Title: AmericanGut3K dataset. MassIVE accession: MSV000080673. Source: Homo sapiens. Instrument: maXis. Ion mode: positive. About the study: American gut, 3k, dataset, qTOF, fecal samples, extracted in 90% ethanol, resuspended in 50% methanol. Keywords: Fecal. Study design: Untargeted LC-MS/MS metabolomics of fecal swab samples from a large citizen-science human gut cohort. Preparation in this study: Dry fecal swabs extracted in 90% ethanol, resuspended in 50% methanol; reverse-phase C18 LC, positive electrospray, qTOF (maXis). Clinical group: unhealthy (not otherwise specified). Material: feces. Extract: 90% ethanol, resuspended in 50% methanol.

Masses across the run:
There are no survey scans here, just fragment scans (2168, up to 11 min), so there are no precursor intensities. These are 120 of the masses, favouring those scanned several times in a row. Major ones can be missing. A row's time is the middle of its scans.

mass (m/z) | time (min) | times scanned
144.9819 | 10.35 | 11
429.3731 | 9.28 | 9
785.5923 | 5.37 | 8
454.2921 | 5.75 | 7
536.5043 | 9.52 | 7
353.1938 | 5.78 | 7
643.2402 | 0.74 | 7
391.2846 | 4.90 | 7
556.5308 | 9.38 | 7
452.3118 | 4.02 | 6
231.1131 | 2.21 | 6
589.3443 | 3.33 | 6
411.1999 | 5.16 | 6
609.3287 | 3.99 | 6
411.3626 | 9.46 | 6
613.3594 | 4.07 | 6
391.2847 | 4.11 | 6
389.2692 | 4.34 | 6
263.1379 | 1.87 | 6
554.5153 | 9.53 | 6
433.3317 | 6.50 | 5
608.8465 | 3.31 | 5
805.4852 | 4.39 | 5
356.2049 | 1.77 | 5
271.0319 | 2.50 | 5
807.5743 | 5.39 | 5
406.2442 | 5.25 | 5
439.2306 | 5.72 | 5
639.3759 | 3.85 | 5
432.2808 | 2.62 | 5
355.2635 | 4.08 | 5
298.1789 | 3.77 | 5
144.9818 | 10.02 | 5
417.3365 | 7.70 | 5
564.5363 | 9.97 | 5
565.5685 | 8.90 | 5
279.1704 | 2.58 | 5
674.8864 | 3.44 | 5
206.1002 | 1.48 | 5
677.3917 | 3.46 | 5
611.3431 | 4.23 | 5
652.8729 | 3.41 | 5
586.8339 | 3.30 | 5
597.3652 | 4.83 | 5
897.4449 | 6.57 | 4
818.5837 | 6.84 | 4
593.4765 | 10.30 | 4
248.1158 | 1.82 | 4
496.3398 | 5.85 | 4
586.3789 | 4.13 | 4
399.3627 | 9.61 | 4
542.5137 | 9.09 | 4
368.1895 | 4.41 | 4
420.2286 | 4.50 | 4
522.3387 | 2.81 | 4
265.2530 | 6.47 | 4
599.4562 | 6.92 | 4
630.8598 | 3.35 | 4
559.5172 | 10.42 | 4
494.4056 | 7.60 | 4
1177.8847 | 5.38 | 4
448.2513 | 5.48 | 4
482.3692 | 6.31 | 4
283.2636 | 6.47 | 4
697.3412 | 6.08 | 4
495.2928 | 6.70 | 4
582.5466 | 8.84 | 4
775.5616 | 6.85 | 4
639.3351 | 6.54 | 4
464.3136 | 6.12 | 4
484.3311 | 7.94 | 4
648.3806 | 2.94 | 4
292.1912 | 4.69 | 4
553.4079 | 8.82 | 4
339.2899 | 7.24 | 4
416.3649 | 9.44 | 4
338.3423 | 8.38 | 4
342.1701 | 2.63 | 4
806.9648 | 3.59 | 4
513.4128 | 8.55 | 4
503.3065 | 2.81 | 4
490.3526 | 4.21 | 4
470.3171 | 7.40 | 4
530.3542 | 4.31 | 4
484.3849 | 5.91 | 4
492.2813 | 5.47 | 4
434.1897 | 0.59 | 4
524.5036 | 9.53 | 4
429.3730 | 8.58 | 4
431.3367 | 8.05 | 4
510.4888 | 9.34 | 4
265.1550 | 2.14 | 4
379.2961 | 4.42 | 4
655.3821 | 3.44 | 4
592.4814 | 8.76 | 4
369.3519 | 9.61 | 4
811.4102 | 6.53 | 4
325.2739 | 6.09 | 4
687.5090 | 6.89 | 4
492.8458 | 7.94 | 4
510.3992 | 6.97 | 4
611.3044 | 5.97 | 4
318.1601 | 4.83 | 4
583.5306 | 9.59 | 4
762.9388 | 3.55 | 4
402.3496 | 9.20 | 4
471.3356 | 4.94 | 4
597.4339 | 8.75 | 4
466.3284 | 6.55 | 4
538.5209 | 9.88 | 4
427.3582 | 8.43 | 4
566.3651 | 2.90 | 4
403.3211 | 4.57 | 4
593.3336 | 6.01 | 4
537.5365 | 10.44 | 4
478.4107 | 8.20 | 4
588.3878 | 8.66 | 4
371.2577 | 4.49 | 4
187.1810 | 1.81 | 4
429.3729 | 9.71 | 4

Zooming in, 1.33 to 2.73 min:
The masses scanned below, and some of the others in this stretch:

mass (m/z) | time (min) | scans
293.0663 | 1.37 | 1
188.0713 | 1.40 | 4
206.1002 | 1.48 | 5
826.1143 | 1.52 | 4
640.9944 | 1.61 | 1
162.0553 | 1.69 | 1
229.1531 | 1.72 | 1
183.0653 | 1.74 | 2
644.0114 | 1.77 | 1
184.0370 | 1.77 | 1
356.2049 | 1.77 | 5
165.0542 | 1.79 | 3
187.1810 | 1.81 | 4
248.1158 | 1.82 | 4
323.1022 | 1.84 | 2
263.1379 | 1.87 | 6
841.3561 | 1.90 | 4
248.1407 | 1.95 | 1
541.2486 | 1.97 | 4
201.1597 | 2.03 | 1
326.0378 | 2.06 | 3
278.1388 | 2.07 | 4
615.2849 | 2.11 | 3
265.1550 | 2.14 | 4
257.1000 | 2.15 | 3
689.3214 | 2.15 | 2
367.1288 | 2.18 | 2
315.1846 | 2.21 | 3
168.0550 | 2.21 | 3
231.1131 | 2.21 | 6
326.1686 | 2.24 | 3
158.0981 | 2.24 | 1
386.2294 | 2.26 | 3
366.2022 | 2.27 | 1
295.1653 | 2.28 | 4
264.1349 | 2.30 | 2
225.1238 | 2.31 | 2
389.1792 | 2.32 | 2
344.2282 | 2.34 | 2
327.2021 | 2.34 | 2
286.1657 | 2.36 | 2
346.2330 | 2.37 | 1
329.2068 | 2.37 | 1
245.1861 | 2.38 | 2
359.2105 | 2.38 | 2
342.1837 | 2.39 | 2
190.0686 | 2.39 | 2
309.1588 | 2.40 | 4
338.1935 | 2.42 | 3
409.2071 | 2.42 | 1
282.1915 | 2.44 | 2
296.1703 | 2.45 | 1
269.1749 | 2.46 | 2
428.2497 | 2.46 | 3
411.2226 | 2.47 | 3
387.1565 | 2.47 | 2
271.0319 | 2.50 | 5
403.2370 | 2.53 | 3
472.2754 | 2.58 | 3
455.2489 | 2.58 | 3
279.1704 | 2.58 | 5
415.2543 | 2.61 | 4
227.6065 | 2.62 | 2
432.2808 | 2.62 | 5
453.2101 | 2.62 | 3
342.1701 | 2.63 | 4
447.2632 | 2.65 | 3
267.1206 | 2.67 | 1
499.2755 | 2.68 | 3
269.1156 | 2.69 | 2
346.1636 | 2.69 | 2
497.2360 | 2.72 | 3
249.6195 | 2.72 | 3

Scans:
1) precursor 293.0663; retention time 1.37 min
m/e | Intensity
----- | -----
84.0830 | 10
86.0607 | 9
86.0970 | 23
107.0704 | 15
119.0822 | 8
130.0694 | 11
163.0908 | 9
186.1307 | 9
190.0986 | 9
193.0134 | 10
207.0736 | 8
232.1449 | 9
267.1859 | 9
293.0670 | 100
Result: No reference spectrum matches. Formula: undetermined. Low-mass fragments fit 119.0822 C4H11N2O2+, 107.0704 C4H11O3+, 86.0970 C5H12N+, 86.0607 C4H8NO+. Possible markers: 86.0970 (leucine or isoleucine immonium).

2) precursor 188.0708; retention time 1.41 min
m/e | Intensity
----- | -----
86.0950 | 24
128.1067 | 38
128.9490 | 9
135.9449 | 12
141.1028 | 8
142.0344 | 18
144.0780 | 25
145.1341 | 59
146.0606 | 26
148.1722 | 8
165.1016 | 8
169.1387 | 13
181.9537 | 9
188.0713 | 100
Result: Best ion formula, uncertain: C11H10NO2+.

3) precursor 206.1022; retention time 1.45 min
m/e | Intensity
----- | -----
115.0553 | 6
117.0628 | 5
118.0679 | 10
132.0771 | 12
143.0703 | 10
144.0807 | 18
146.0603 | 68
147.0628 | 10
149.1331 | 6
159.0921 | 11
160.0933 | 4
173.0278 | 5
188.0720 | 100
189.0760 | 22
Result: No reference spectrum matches. Formula: undetermined.

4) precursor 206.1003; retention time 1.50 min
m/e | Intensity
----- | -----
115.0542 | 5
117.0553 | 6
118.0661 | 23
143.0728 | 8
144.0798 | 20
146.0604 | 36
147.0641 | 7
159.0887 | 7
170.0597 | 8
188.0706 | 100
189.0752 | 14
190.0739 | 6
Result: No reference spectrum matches. Formula: undetermined. Low-mass fragments fit 118.0661 C8H8N+, 115.0542 C9H7+.

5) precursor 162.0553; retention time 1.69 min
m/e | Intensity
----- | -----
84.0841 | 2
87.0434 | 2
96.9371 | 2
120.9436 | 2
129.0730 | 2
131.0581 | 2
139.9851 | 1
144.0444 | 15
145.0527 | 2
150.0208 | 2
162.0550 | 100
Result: Ion C9H8NO2+, likely [M+H]+ of C9H7NO2; structure open. Estimated probability 0.97.
Structure candidates for C9H7NO2 [M+H]+, most likely first:
- Quinoline-4,8-diol, Oc1ccnc2c(O)cccc12: 0.41
- 1,4a-dihydroquinoline-4,7-dione, O=C1C=CC2C(=O)C=CNC2=C1: 0.04
- something else: 0.55

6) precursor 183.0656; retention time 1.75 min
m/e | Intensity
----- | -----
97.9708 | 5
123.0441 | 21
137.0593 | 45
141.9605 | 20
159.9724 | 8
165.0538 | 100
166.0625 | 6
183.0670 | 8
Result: Ion formula C9H11O4+; adduct and structure open. A better scan would help confirm this.

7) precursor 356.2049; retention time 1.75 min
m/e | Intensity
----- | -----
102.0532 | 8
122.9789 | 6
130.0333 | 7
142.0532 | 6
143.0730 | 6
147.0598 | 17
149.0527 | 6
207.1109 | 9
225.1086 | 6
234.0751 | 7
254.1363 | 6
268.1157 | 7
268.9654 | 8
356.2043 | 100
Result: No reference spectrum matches. Formula: undetermined.

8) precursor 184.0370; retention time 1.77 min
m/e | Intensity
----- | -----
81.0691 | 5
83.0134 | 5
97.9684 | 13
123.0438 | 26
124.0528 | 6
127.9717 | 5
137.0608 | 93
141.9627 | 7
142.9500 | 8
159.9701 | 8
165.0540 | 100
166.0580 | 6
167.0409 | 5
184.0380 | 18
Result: Appears at about the same time as scan 5, and together they fit one molecule, C9H7NO2, as [M+H]+ there and [M+Na]+ here. The ion is then C9H7NNaO2+.

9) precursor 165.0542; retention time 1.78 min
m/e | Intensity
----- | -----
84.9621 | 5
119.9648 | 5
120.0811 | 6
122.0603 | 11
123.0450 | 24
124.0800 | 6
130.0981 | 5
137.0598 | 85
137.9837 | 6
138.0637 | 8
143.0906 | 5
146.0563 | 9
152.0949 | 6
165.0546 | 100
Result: Best ion formula, uncertain: C9H9O3+. A better scan would help confirm this. Estimated probability 0.86.

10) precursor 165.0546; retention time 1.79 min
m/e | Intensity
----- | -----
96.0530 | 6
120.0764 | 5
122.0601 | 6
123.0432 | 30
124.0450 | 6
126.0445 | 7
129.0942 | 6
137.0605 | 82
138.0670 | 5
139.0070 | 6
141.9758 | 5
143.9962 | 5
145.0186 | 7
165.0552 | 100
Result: Best ion formula, uncertain: C9H9O3+. A better scan would help confirm this. Estimated probability 0.90.

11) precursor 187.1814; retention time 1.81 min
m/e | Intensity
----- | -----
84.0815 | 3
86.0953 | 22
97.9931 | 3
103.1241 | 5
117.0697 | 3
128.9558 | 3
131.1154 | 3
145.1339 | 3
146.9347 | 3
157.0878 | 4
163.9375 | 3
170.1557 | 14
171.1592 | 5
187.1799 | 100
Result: Fragments: 145.1339 C7H17N2O+, 103.1241 C5H15N2+, 84.0815 C5H10N+. Ion C10H23N2O+, likely [M+H]+ of C10H22N2O; structure open.

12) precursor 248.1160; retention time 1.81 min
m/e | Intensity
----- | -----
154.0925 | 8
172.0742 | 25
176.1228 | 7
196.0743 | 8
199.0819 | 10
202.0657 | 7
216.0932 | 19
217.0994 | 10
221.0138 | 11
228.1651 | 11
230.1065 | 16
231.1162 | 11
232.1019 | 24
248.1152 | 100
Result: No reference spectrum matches. Formula: undetermined. Precursor loses H2O to 230.1065.

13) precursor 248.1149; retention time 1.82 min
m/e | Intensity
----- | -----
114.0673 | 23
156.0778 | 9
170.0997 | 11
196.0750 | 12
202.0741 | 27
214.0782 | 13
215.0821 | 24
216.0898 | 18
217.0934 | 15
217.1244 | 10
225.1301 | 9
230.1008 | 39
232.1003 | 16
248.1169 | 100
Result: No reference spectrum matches. Formula: undetermined. Precursor loses CH4O to 216.0898, C2H6O to 202.0741.

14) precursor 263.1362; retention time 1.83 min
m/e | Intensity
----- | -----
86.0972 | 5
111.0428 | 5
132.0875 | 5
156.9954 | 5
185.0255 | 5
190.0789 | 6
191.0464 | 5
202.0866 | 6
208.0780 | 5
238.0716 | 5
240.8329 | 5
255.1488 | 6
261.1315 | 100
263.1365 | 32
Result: Best ion formula, uncertain: C12H20N2NaO3+. Another ion of the same compound would help confirm this.

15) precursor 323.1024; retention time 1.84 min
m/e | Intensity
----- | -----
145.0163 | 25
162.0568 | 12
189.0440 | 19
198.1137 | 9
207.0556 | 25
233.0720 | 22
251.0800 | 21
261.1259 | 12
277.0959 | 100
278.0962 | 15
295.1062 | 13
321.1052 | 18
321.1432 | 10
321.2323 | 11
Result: Best ion formula, uncertain: C18H15N2O4+. A better scan would help confirm this.

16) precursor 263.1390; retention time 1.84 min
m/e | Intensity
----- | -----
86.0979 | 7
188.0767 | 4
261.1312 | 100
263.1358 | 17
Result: Best ion formula, uncertain: C14H19N2O3+. Another ion of the same compound would help confirm this.

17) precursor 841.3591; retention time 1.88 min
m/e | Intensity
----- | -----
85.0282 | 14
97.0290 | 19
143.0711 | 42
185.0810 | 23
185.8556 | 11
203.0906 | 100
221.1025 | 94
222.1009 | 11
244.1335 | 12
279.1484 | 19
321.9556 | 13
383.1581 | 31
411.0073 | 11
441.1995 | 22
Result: Best ion formula, uncertain: C33H61O24+. A better scan would help confirm this.

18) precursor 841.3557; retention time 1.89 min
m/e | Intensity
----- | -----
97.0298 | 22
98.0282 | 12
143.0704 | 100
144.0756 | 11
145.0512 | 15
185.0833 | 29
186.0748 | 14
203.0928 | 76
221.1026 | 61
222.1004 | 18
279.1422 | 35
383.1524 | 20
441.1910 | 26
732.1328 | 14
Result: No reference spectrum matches. Formula: undetermined. Low-mass fragments fit 145.0512 C7H5N4+, 143.0704 C7H11O3+.

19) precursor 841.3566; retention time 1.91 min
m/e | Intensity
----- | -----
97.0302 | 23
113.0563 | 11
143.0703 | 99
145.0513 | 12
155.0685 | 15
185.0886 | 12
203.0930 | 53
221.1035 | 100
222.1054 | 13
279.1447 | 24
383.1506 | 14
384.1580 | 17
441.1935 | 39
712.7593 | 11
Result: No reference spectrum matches. Formula: undetermined. Low-mass fragments fit 145.0513 C7H5N4+.

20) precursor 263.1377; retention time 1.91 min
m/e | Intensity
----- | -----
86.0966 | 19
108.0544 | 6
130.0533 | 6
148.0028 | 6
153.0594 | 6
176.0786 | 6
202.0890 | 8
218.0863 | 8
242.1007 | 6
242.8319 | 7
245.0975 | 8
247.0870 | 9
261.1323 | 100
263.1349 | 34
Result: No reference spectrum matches. Formula: undetermined. Low-mass fragments fit 86.0966 C5H12N+. Possible markers: 86.0966 (leucine or isoleucine immonium).

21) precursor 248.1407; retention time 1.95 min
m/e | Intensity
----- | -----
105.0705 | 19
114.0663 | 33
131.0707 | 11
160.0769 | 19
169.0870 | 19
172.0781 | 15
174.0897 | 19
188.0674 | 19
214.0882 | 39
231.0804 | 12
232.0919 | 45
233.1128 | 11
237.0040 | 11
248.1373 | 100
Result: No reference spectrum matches. Formula: undetermined. Low-mass fragments fit 169.0870 C9H13O3+, 114.0663 C4H8N3O+, 105.0705 C8H9+.

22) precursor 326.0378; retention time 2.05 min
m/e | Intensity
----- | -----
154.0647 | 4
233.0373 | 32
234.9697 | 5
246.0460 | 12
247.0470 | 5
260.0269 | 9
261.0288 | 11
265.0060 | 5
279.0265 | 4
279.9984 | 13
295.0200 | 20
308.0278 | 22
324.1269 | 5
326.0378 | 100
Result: Assigned ions: 308.0278 C11H10N5O2S2+, 260.0269 C7H10N5O2S2+, 246.0460 C10H8N5OS+. [M+H]+ of C11H11N5O3S2, probably Urothion, CSc1c(C(O)CO)sc2nc3nc(N)[nH]c(=O)c3nc12. Estimated probability 0.83.
Structure candidates for C11H11N5O3S2 [M+H]+, most likely first:
- Urothion, CSc1c(C(O)CO)sc2nc3nc(N)[nH]c(=O)c3nc12: 0.83
- something else: 0.17

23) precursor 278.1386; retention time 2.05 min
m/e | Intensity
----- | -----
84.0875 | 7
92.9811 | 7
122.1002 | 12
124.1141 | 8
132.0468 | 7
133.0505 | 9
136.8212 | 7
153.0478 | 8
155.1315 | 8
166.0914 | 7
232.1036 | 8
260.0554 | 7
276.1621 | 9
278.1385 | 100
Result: Best ion formula, uncertain: C15H20NO4+. Another ion of the same compound would help confirm this.

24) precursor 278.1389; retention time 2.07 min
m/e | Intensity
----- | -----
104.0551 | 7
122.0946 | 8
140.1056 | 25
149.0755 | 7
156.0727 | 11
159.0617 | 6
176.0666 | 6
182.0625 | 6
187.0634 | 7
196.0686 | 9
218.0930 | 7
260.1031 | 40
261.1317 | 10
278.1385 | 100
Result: Best ion formula, uncertain: C15H20NO4+. Another ion of the same compound would help confirm this.

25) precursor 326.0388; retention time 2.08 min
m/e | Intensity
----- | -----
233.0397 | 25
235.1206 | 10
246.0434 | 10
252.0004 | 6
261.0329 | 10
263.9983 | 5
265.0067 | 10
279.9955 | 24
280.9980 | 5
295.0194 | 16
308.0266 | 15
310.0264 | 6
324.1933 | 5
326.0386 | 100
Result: Fragment formulas: 308.0266 C11H10N5O2S2+, 279.9955 C9H6N5O2S2+. Best ion formula, uncertain: C11H12N5O3S2+.

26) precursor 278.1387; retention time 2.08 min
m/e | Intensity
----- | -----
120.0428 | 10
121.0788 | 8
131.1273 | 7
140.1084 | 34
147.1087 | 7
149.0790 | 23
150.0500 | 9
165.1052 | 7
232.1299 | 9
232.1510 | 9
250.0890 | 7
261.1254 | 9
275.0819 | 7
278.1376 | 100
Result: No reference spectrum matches. Formula: undetermined.

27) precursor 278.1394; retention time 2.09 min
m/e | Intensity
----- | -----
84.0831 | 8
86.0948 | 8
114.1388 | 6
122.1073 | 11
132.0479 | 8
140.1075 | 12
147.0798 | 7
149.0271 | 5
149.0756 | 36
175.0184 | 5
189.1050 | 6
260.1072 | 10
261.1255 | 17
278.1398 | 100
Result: Best ion formula, uncertain: C15H20NO4+. A better scan would help confirm this.

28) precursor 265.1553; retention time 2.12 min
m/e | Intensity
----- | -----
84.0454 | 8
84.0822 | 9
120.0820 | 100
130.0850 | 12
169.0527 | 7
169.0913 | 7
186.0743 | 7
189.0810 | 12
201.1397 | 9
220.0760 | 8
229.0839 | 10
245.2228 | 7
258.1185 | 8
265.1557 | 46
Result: [M+H]+ of C14H20N2O3; probably Phenylalanylvaline, CC(C)C(NC(=O)C(N)Cc1ccccc1)C(=O)O or a near isomer. A better scan would help confirm this. Estimated probability 0.73.

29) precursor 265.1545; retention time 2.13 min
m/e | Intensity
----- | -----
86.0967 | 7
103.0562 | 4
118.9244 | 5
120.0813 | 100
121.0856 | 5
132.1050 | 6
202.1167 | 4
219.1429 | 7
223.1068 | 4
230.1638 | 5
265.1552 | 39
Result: Fragment formulas: 120.0813 C8H10N+, 86.0967 C5H12N+. Ion C14H21N2O3+, likely [M+H]+ of C14H20N2O3; structure open. Estimated probability 0.96.

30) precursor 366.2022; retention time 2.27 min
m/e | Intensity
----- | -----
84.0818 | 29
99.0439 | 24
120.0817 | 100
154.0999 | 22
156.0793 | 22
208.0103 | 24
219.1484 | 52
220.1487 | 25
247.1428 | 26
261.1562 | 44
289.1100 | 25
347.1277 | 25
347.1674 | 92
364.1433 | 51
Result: Best ion formula, uncertain: C18H28N3O5+. A better scan would help confirm this.

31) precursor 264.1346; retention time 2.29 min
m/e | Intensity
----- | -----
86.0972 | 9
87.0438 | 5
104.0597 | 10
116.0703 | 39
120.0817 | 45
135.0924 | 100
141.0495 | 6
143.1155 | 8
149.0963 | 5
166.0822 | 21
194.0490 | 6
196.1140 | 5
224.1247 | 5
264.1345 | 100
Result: Best ion formula, uncertain: C13H18N3O3+. Another ion of the same compound would help confirm this. Estimated probability 0.71.

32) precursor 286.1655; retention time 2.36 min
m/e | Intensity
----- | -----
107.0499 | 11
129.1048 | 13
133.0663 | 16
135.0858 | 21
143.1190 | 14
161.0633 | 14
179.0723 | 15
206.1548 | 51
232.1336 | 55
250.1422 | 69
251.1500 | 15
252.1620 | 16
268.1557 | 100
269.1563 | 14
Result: Assigned product ions: 268.1557 C14H22NO4+, 232.1336 C14H18NO2+, 206.1548 C13H20NO+. Best ion formula, uncertain: C14H24NO5+.

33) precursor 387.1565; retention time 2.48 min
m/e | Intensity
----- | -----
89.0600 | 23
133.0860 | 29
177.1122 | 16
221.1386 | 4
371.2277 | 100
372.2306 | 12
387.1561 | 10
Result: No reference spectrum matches. Formula: undetermined. Low-mass fragments fit 133.0860 C6H13O3+, 89.0600 C4H9O2+. Possible markers: 133.0860 (polyethylene glycol unit), 89.0600 (polyethylene glycol unit).

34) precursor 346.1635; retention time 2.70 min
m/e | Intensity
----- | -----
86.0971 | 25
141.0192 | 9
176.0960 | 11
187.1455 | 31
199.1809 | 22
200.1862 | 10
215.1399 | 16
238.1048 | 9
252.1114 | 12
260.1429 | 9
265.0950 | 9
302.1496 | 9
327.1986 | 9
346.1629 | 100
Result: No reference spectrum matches. Formula: undetermined. Low-mass fragments fit 141.0192 C6H5O4+, 86.0971 C5H12N+. Possible markers: 86.0971 (leucine or isoleucine immonium).

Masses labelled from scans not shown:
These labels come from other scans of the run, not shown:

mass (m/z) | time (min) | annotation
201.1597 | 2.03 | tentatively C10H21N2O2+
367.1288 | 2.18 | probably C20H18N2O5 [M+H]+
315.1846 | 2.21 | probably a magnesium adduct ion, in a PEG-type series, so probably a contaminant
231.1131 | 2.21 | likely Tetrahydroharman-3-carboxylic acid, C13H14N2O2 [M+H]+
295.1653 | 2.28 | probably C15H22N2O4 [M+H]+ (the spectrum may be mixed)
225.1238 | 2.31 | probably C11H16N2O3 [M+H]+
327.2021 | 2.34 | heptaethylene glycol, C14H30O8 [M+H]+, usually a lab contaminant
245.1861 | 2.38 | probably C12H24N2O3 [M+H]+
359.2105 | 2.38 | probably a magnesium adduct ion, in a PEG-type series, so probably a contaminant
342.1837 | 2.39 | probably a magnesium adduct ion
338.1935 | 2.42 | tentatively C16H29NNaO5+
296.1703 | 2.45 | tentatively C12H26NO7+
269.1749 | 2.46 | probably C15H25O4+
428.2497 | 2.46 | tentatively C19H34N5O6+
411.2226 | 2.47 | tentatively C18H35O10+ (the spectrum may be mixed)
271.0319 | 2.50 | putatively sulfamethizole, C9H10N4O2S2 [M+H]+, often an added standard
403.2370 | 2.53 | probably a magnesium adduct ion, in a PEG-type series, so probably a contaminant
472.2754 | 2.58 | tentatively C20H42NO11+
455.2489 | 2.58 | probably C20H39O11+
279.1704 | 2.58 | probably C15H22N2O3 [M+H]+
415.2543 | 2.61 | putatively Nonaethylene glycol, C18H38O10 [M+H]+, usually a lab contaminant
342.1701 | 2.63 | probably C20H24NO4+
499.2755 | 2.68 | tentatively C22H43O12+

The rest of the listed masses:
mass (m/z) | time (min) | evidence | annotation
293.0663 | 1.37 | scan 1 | not assigned
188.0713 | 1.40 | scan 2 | tentatively C11H10NO2+
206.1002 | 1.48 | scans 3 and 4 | not assigned
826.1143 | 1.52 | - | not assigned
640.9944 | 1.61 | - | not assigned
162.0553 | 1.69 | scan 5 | probably C9H7NO2 [M+H]+
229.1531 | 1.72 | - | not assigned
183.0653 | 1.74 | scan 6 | probably C9H11O4+
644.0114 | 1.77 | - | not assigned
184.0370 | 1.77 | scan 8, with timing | probably [M+Na]+ of the molecule that gives 162.0553 (C9H7NO2)
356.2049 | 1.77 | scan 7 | not assigned
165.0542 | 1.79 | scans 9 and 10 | tentatively C9H9O3+
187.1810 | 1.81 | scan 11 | probably C10H22N2O [M+H]+
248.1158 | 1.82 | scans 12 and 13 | not assigned
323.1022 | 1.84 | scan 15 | tentatively C18H15N2O4+
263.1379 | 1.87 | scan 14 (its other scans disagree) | tentatively C12H20N2NaO3+
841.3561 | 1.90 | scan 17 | tentatively C33H61O24+
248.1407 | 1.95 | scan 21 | not assigned
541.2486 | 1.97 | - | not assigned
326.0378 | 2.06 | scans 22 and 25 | likely Urothion, C11H11N5O3S2 [M+H]+
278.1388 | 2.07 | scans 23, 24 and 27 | tentatively C15H20NO4+
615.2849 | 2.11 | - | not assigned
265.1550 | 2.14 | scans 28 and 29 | likely Phenylalanylvaline or an isomer, C14H20N2O3 [M+H]+
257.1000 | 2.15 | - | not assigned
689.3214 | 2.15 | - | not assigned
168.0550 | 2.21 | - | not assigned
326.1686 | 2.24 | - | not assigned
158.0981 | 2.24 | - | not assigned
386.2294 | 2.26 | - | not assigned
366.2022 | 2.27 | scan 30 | tentatively C18H28N3O5+
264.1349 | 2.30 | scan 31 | tentatively C13H18N3O3+
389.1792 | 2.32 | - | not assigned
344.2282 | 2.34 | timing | probably [M+NH4]+ of the molecule that gives 327.2021 (heptaethylene glycol), usually a lab contaminant
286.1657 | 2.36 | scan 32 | tentatively C14H24NO5+
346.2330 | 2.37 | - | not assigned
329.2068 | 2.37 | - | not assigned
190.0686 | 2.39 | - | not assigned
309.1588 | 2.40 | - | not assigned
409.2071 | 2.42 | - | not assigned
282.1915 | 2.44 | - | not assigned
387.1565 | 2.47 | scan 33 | not assigned
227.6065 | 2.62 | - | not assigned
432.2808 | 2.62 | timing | probably [M+NH4]+ of the molecule that gives 415.2543 (putatively Nonaethylene glycol), usually a lab contaminant
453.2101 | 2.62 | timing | probably [M+K]+ of the molecule that gives 415.2543 (putatively Nonaethylene glycol), usually a lab contaminant
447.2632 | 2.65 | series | probably a PEG-type polymer or detergent, in a series with steps of C2H4O
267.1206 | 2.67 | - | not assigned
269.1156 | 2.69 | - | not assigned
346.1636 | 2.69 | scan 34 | not assigned
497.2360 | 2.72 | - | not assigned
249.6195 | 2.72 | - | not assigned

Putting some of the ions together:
- At 1.69 min, 2 masses probably come from one molecule, C9H7NO2: 162.0553 [M+H]+ and 184.0370 [M+Na]+.
- At 2.34 min, 2 masses probably come from one molecule, heptaethylene glycol (C14H30O8), usually a lab contaminant: 327.2021 [M+H]+ and 344.2282 [M+NH4]+.
- At 2.61 min, 3 masses probably come from one molecule, putatively Nonaethylene glycol (C18H38O10), usually a lab contaminant: 415.2543 [M+H]+, 432.2808 [M+NH4]+ and 453.2101 [M+K]+.